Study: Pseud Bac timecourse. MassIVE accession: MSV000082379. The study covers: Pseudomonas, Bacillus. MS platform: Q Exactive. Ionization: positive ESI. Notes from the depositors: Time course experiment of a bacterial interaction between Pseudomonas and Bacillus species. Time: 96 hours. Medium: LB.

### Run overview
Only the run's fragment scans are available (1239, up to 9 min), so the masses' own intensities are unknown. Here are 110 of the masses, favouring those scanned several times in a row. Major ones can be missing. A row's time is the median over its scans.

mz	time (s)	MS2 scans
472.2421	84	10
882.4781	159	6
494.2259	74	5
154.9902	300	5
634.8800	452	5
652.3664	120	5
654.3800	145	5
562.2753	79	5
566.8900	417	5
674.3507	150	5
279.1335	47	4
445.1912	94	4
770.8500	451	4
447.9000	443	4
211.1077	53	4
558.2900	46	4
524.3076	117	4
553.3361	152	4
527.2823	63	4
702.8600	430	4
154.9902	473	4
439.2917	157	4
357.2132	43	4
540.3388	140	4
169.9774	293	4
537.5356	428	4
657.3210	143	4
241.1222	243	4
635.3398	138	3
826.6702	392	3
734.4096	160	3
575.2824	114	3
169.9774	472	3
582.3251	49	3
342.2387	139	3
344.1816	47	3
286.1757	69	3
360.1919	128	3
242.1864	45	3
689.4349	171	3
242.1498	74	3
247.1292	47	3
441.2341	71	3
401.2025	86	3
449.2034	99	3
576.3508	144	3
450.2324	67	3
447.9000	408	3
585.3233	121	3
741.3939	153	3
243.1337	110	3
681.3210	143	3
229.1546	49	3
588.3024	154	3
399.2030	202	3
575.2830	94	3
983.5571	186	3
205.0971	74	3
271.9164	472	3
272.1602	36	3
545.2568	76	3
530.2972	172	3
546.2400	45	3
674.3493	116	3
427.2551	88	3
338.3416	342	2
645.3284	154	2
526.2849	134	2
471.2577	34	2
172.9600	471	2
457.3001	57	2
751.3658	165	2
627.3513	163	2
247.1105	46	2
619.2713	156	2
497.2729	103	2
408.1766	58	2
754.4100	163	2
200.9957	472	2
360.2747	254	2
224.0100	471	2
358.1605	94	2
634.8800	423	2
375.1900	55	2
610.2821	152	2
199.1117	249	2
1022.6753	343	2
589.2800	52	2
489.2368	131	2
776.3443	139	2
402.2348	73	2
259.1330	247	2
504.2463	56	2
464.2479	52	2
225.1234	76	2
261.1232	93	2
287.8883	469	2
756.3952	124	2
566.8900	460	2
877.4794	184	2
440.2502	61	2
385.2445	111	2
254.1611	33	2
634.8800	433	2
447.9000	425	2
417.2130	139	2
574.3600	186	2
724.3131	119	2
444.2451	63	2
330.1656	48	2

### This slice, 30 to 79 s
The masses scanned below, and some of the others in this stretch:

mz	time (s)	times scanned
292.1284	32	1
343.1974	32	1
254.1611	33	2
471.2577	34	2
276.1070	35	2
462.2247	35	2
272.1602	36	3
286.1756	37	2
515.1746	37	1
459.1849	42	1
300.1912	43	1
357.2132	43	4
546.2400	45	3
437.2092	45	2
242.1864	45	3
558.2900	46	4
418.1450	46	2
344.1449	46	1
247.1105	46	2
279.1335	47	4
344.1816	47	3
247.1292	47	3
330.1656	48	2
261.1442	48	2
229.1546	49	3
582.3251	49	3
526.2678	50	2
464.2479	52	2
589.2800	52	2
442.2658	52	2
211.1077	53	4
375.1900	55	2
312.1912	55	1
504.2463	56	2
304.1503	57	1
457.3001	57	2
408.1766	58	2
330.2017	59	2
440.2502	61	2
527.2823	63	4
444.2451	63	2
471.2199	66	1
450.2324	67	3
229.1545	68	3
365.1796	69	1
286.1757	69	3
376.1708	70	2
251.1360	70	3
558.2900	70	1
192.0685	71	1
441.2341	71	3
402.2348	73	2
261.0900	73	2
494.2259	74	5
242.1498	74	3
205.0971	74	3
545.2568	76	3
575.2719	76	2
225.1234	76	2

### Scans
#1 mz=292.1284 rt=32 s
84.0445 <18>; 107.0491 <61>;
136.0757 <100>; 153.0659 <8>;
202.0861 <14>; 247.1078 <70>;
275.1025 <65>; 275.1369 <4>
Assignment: Ion formula C14H18N3O4+; adduct and structure open.
Fragment ions:
- 275.1025 C14H15N2O4+
- 247.1078 C13H15N2O3+
- 202.0861 C12H12NO2+
- 153.0659 C7H9N2O2+
- 136.0757 C8H10NO+
- 107.0491 C7H7O+
- 84.0445 C4H6NO+
Chance of each structure for C14H17N3O4 [M+H]+:
- NC(=O)CCC1NC(=O)C(Cc2ccc(O)cc2)NC1=O (in silico): 0.12
- none of these: 0.88

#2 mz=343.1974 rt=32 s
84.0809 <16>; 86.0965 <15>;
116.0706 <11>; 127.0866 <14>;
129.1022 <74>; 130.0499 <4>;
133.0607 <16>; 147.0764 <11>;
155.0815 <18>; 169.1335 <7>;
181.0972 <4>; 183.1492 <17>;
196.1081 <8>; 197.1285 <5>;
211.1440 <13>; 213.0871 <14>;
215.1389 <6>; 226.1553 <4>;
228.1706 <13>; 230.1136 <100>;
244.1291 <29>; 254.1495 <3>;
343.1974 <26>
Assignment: Ion C15H27N4O5+, likely [M+H]+ of C15H26N4O5; structure open.
Fragment ions:
- 343.1974 precursor
- 244.1291 C10H18N3O4+
- 230.1136 C9H16N3O4+
- 228.1706 C11H22N3O2+
- 226.1553 C11H20N3O2+
- 215.1389 C10H19N2O3+
- 213.0871 C9H13N2O4+
- 211.1440 C11H19N2O2+
- 197.1285 C10H17N2O2+
- 196.1081 C9H14N3O2+
- 183.1492 C10H19N2O+
- 169.1335 C9H17N2O+
- 155.0815 C7H11N2O2+
- 147.0764 C5H11N2O3+
- 133.0607 C4H9N2O3+
- 129.1022 C6H13N2O+
- 127.0866 C6H11N2O+
- 116.0706 C5H10NO2+
- 86.0965 C5H12N+
- 84.0809 C5H10N+

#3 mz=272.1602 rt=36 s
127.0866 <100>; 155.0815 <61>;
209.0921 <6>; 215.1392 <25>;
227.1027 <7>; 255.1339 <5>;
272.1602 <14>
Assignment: Ion formula C12H22N3O4+; adduct and structure open. Class: Polypeptides.
Fragment ions:
- 272.1602 precursor
- 255.1339 C12H19N2O4+
- 227.1027 C10H15N2O4+
- 215.1392 C10H19N2O3+
- 209.0921 C10H13N2O3+
- 155.0815 C7H11N2O2+
- 127.0866 C6H11N2O+

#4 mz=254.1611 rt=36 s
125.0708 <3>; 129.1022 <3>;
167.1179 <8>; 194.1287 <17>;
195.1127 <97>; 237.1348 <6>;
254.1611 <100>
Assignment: Ion formula C11H20N5O2+; adduct and structure open.
Fragment ions:
- 254.1611 precursor
- 237.1348 C11H17N4O2+
- 195.1127 C10H15N2O2+
- 194.1287 C10H16N3O+
- 167.1179 C9H15N2O+

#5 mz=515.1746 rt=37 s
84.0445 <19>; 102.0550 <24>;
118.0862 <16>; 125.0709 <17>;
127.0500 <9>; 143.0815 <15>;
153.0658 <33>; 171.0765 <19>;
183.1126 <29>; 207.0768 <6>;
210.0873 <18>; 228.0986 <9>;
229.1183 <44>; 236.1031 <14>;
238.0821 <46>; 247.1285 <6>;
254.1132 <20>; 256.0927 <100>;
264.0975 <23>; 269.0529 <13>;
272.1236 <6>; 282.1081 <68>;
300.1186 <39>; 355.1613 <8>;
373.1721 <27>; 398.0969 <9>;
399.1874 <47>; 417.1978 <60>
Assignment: Ion C17H32N4O12P+, likely [M+H]+ of C17H31N4O12P; structure open.
Fragment ions:
- 417.1978 C17H29N4O8+
- 398.0969 C12H21N3O10P+
- 300.1186 C12H18N3O6+
- 282.1081 C12H16N3O5+
- 272.1236 C11H18N3O5+
- 264.0975 C12H14N3O4+
- 256.0927 C10H14N3O5+
- 254.1132 C11H16N3O4+
- 247.1285 C10H19N2O5+
- 238.0821 C10H12N3O4+
- 236.1031 C11H14N3O3+
- 229.1183 C10H17N2O4+
- 210.0873 C9H12N3O3+
- 207.0768 C10H11N2O3+
- 183.1126 C9H15N2O2+
- 171.0765 C7H11N2O3+
- 153.0658 C7H9N2O2+
- 143.0815 C6H11N2O2+
- 127.0500 C5H7N2O2+
- 125.0709 C6H9N2O+
- 118.0862 C5H12NO2+
- 102.0550 C4H8NO2+
- 84.0445 C4H6NO+

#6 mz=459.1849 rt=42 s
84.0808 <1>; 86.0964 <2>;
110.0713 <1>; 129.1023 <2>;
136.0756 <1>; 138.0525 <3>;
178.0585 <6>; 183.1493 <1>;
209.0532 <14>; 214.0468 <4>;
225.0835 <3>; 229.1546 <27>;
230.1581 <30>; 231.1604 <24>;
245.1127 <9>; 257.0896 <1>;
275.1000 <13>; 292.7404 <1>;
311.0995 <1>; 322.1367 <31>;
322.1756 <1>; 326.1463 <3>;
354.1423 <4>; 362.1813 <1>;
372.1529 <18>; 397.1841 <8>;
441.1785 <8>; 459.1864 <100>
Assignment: Ion C20H28N4NaO7+, likely [M+Na]+ of C20H28N4O7; structure open. Class: Polypeptides.
Fragment ions:
- 459.1864 precursor
- 397.1841 C19H26N4NaO4+
- 372.1529 C17H23N3NaO5+
- 354.1423 C17H21N3NaO4+
- 326.1463 C16H21N3NaO3+
- 322.1367 C13H21N3NaO5+
- 245.1127 C10H17N2O5+
- 231.1604 C13H19N4+
- 229.1546 C11H21N2O3+
- 209.0532 C7H10N2NaO4+
- 183.1493 C10H19N2O+
- 178.0585 C6H9N3NaO2+
- 138.0525 C5H9NNaO2+
- 129.1023 C6H13N2O+
- 86.0964 C5H12N+

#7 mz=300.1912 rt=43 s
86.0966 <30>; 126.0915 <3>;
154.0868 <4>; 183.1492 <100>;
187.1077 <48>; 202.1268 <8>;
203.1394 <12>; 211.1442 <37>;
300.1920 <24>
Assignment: Ion C14H26N3O4+, likely [M+H]+ of C14H25N3O4; structure open.
Fragment ions:
- 300.1920 precursor
- 211.1442 C11H19N2O2+
- 203.1394 C9H19N2O3+
- 187.1077 C8H15N2O3+
- 183.1492 C10H19N2O+
- 86.0966 C5H12N+

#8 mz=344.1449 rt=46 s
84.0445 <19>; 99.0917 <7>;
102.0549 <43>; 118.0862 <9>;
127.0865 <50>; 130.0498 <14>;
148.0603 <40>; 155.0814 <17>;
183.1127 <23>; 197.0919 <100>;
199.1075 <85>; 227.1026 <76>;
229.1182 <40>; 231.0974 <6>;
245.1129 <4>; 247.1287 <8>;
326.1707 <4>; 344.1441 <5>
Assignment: Ion C14H22N3O7+, likely [M+H]+ of C14H21N3O7; structure open.
Fragment ions:
- 344.1441 precursor
- 247.1287 C10H19N2O5+
- 231.0974 C9H15N2O5+
- 229.1182 C10H17N2O4+
- 227.1026 C10H15N2O4+
- 199.1075 C9H15N2O3+
- 197.0919 C9H13N2O3+
- 183.1127 C9H15N2O2+
- 155.0814 C7H11N2O2+
- 148.0603 C5H10NO4+
- 130.0498 C5H8NO3+
- 127.0865 C6H11N2O+
- 118.0862 C5H12NO2+
- 102.0549 C4H8NO2+
- 99.0917 C5H11N2+
- 84.0445 C4H6NO+

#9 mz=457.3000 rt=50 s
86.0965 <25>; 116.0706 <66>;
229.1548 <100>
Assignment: Ion formula C22H41N4O6+; adduct and structure open.
Fragment ions:
- 229.1548 C11H21N2O3+
- 116.0706 C5H10NO2+
- 86.0965 C5H12N+

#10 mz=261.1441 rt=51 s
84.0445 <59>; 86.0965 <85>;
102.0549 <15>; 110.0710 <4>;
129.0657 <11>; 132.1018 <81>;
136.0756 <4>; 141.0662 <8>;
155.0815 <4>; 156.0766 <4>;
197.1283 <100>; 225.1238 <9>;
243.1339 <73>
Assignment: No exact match. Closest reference: PyroglutamylIsoleucine, CCC(C)C(NC(=O)C1CCC(=O)N1)C(=O)O ([M+H]+ 243.1339), shifted by +18.0106 (+H2O). Ion formula C11H21N2O5+. Treat the relationship as a lead only.
Fragment ions:
- 243.1339 C11H19N2O4+
- 225.1238 C11H17N2O3+
- 197.1283 C10H17N2O2+
- 141.0662 C6H9N2O2+
- 132.1018 C6H14NO2+
- 129.0657 C5H9N2O2+
- 86.0965 C5H12N+

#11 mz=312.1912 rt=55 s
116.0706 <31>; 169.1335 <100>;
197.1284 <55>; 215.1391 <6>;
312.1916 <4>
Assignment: Ion C15H26N3O4+, likely [M+H]+ of C15H25N3O4; structure open.
Fragment ions:
- 312.1916 precursor
- 215.1391 C10H19N2O3+
- 197.1284 C10H17N2O2+
- 169.1335 C9H17N2O+
- 116.0706 C5H10NO2+
Chance of each structure for C15H25N3O4 [M+H]+:
- Pro-Val-Pro, CC(C)C(NC(=O)C1CCCN1)C(=O)N1CCCC1C(=O)O: 0.48
- Val-pro-pro, CC(C)C(N)C(=O)N1CCCC1C(=O)N1CCCC1C(=O)O: 0.11
- none of these: 0.41

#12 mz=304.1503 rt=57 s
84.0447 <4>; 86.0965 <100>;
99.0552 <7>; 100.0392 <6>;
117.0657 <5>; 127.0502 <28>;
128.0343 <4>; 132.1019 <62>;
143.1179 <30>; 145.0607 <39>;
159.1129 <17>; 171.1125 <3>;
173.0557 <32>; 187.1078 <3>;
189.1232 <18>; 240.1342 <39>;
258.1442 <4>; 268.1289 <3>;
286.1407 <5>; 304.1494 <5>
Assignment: Ion C12H22N3O6+, likely [M+H]+ of C12H21N3O6; structure open. Class: Polypeptides.
Fragment ions:
- 304.1494 precursor
- 286.1407 C12H20N3O5+
- 240.1342 C11H18N3O3+
- 189.1232 C8H17N2O3+
- 173.0557 C6H9N2O4+
- 159.1129 C7H15N2O2+
- 145.0607 C5H9N2O3+
- 143.1179 C7H15N2O+
- 132.1019 C6H14NO2+
- 128.0343 C5H6NO3+
- 127.0502 C5H7N2O2+
- 117.0657 C4H9N2O2+
- 100.0392 C4H6NO2+
- 99.0552 C4H7N2O+
- 86.0965 C5H12N+
Chance of each structure for C12H21N3O6 [M+H]+:
- Asp-Gly-Leu, CC(C)CC(NC(=O)CNC(=O)C(N)CC(=O)O)C(=O)O: 0.17
- Asp-Gly-Ile, CCC(C)C(NC(=O)CNC(=O)C(N)CC(=O)O)C(=O)O: 0.09
- none of these: 0.74

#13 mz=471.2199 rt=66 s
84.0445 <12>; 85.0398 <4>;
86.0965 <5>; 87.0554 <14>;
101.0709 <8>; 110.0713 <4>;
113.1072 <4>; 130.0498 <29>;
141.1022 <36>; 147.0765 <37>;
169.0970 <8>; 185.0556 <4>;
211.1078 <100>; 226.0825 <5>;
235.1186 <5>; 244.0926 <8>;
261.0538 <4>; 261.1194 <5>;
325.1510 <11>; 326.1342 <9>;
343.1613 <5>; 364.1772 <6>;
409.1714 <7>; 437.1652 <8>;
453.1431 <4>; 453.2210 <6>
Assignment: Ion C19H31N6O8+, likely [M+H]+ of C19H30N6O8; structure open.
Fragment ions:
- 409.1714 C18H25N4O7+
- 343.1613 C14H23N4O6+
- 326.1342 C14H20N3O6+
- 325.1510 C14H21N4O5+
- 261.1194 C9H17N4O5+
- 244.0926 C9H14N3O5+
- 226.0825 C9H12N3O4+
- 211.1078 C10H15N2O3+
- 169.0970 C8H13N2O2+
- 147.0765 C5H11N2O3+
- 141.1022 C7H13N2O+
- 130.0498 C5H8NO3+
- 110.0713 C5H8N3+
- 101.0709 C4H9N2O+
- 87.0554 C3H7N2O+
- 86.0965 C5H12N+
- 84.0445 C4H6NO+

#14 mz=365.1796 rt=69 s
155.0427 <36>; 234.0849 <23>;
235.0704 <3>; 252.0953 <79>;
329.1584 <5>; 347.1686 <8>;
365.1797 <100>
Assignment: Ion C15H26N4NaO5+, likely [M+Na]+ of C15H26N4O5; structure open.
Fragment ions:
- 365.1797 precursor
- 347.1686 C15H24N4NaO4+
- 252.0953 C9H15N3NaO4+
- 234.0849 C9H13N3NaO3+
- 155.0427 C4H8N2NaO3+

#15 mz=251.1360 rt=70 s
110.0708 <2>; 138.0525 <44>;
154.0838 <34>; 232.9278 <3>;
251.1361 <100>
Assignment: Ion C11H20N2NaO3+, likely [M+Na]+ of C11H20N2O3; structure open.
Fragment ions:
- 251.1361 precursor
- 154.0838 C6H13NNaO2+
- 138.0525 C5H9NNaO2+
Chance of each structure for C11H20N2O3 [M+Na]+:
- Leucylproline, CC(C)CC(N)C(=O)N1CCCC1C(=O)O: 0.20
- H-Ile-Pro-OH, CCC(C)C(N)C(=O)N1CCCC1C(=O)O: 0.13
- Pro-ile, CCC(C)C(NC(=O)C1CCCN1)C(=O)O: 0.05
- none of these: 0.62

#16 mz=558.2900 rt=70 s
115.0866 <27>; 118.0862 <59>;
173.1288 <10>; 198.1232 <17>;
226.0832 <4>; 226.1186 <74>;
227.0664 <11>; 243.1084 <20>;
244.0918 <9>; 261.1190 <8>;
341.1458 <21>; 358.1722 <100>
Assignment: Ion C23H40N7O9+, likely [M+H]+ of C23H39N7O9; structure open.
Fragment ions:
- 358.1722 C14H24N5O6+
- 341.1458 C14H21N4O6+
- 261.1190 C9H17N4O5+
- 244.0918 C9H14N3O5+
- 227.0664 C9H11N2O5+
- 226.1186 C10H16N3O3+
- 198.1232 C9H16N3O2+
- 173.1288 C8H17N2O2+
- 118.0862 C5H12NO2+
- 115.0866 C5H11N2O+
Chance of each structure for C23H39N7O9 [M+H]+:
- CC(C)CC(NC(=O)C(N)CO)C(=O)N1CCCC1C(=O)NC(CCC(N)=O)C(=O)NC(CC(N)=O)C(=O)O: 0.16
- CCC(C)C(NC(=O)C(N)CO)C(=O)N1CCCC1C(=O)NC(CCC(N)=O)C(=O)NC(CC(N)=O)C(=O)O (in silico): 0.09
- none of these: 0.75

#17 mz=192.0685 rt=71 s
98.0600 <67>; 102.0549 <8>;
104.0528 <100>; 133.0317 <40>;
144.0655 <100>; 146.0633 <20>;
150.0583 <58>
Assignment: C7H13NO3S, seen as [M+H]+. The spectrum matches N-acetyl-dl-methionine, CSCCC(NC(C)=O)C(=O)O (MSI level 2). Ambiguous: CCCC(=O)NC(CS)C(=O)O fits too.
Fragment ions:
- 150.0583 C5H12NO2S+
- 146.0633 C6H12NOS+
- 144.0655 C6H10NO3+
- 133.0317 C5H9O2S+
- 104.0528 C4H10NS+
- 102.0549 C4H8NO2+
- 98.0600 C5H8NO+

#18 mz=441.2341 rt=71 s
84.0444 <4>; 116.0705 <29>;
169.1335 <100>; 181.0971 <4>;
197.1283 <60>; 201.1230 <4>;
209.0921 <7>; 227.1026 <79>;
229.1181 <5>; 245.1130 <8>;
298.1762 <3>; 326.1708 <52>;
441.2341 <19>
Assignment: Ion C20H33N4O7+, likely [M+H]+ of C20H32N4O7; structure open.
Fragment ions:
- 441.2341 precursor
- 326.1708 C15H24N3O5+
- 245.1130 C10H17N2O5+
- 229.1181 C10H17N2O4+
- 227.1026 C10H15N2O4+
- 209.0921 C10H13N2O3+
- 197.1283 C10H17N2O2+
- 181.0971 C9H13N2O2+
- 169.1335 C9H17N2O+
- 116.0705 C5H10NO2+
- 84.0444 C4H6NO+
Chance of each structure for C20H32N4O7 [M+H]+:
- CC(C)C(NC(=O)C1CCCN1)C(=O)NC(CCC(=O)O)C(=O)N1CCCC1C(=O)O (in silico): 0.22
- none of these: 0.78

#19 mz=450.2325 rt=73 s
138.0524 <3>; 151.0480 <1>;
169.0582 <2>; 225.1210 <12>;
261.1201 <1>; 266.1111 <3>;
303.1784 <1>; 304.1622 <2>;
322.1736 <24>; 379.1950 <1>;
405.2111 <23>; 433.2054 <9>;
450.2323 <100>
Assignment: Ion C19H33N5NaO6+, likely [M+Na]+ of C19H33N5O6; structure open.
Fragment ions:
- 450.2323 precursor
- 433.2054 C19H30N4NaO6+
- 405.2111 C18H30N4NaO5+
- 266.1111 C10H17N3NaO4+
- 225.1210 C9H18N2NaO3+
- 169.0582 C5H10N2NaO3+
- 151.0480 C5H8N2NaO2+
- 138.0524 C5H9NNaO2+
Chance of each structure for C19H33N5O6 [M+Na]+:
- CC(C)CC(NC(=O)C(C)N)C(=O)N1CCCC1C(=O)NC(CCC(N)=O)C(=O)O (in silico): 0.14
- CCC(C)C(NC(=O)C(C)N)C(=O)N1CCCC1C(=O)NC(CCC(N)=O)C(=O)O (in silico): 0.05
- none of these: 0.81

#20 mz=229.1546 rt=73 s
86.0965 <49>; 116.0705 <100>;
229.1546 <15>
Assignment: Elutes with scan 15, and together they fit one molecule, C11H20N2O3, as [M+Na]+ there and [M+H]+ here. Likely H-Ile-Pro-OH, CCC(C)C(N)C(=O)N1CCCC1C(=O)O or a close isomer (C11H20N2O3, [M+H]+).
Fragment ions:
- 229.1546 precursor
- 116.0705 C5H10NO2+
- 86.0965 C5H12N+
Chance of each structure for C11H20N2O3 [M+H]+:
- H-Ile-Pro-OH, CCC(C)C(N)C(=O)N1CCCC1C(=O)O: 0.45
- Leucylproline, CC(C)CC(N)C(=O)N1CCCC1C(=O)O: 0.24
- none of these: 0.31

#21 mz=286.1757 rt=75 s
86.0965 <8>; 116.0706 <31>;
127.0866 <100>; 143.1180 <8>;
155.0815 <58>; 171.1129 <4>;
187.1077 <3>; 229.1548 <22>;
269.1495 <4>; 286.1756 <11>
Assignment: Ion formula C13H24N3O4+; adduct and structure open.
Fragment ions:
- 286.1756 precursor
- 269.1495 C13H21N2O4+
- 229.1548 C11H21N2O3+
- 171.1129 C8H15N2O2+
- 155.0815 C7H11N2O2+
- 143.1180 C7H15N2O+
- 127.0866 C6H11N2O+
- 116.0706 C5H10NO2+
- 86.0965 C5H12N+

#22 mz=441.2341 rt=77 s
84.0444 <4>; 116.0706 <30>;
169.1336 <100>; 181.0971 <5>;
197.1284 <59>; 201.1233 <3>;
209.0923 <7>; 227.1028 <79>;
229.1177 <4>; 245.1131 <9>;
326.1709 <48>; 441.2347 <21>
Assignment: Ion C20H33N4O7+, likely [M+H]+ of C20H32N4O7; structure open.
Fragment ions:
- 441.2347 precursor
- 326.1709 C15H24N3O5+
- 245.1131 C10H17N2O5+
- 229.1177 C10H17N2O4+
- 227.1028 C10H15N2O4+
- 209.0923 C10H13N2O3+
- 197.1284 C10H17N2O2+
- 181.0971 C9H13N2O2+
- 169.1336 C9H17N2O+
- 116.0706 C5H10NO2+
- 84.0444 C4H6NO+
Chance of each structure for C20H32N4O7 [M+H]+:
- CC(C)C(NC(=O)C1CCCN1)C(=O)NC(CCC(=O)O)C(=O)N1CCCC1C(=O)O (in silico): 0.22
- none of these: 0.78

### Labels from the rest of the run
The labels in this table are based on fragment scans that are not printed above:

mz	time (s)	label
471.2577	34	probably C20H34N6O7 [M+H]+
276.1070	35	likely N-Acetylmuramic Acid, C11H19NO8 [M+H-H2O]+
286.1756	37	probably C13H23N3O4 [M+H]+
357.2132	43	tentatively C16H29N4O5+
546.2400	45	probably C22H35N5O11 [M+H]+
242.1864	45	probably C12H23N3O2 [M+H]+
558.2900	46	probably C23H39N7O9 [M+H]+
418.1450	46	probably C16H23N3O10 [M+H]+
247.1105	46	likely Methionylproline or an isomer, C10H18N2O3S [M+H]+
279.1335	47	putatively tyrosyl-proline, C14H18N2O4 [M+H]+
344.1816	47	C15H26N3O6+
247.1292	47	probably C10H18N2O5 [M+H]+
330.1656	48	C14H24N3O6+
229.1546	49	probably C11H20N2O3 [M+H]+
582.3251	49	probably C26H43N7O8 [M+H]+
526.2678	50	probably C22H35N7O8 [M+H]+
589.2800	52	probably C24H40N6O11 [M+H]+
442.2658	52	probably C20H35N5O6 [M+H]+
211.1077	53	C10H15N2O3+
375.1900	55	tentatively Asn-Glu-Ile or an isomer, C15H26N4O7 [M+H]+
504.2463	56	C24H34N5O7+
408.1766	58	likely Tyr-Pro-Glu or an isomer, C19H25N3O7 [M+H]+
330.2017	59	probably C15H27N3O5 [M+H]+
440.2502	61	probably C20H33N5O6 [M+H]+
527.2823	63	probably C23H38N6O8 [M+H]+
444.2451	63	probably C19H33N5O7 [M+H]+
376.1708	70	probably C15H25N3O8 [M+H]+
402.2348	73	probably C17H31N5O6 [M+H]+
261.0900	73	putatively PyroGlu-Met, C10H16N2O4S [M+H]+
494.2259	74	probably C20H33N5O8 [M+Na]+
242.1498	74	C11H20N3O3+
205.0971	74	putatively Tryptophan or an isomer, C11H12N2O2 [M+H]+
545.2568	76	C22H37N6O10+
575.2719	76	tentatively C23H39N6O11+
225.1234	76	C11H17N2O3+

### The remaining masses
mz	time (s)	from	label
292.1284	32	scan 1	C14H18N3O4+
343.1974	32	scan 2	probably C15H26N4O5 [M+H]+
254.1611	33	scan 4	C11H20N5O2+
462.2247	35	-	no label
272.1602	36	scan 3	C12H22N3O4+
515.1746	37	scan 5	probably C17H31N4O12P [M+H]+
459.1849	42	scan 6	probably C20H28N4O7 [M+Na]+
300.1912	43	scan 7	probably C14H25N3O4 [M+H]+
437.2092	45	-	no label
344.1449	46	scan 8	probably C14H21N3O7 [M+H]+
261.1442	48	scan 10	C11H21N2O5+
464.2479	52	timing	probably [M+Na]+ of the molecule that gives 442.2658 (C20H35N5O6)
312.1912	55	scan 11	probably C15H25N3O4 [M+H]+
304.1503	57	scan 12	probably C12H21N3O6 [M+H]+
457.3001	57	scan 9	C22H41N4O6+
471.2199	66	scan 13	probably C19H30N6O8 [M+H]+
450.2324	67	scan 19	probably C19H33N5O6 [M+Na]+
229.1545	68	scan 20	likely H-Ile-Pro-OH or an isomer, C11H20N2O3 [M+H]+
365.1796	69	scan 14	probably C15H26N4O5 [M+Na]+
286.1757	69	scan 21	C13H24N3O4+
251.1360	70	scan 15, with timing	probably [M+Na]+ of the molecule that gives 229.1545 (likely H-Ile-Pro-OH or an isomer)
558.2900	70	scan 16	probably C23H39N7O9 [M+H]+
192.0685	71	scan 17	putatively N-acetyl-dl-methionine or an isomer, C7H13NO3S [M+H]+
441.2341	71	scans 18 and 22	probably C20H32N4O7 [M+H]+

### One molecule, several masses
- At 52 s, 2 masses probably come from one molecule, C20H35N5O6: 442.2658 [M+H]+ and 464.2479 [M+Na]+.
- At 68 s, 2 masses probably come from one molecule, likely H-Ile-Pro-OH or an isomer (C11H20N2O3): 229.1545 [M+H]+ and 251.1360 [M+Na]+.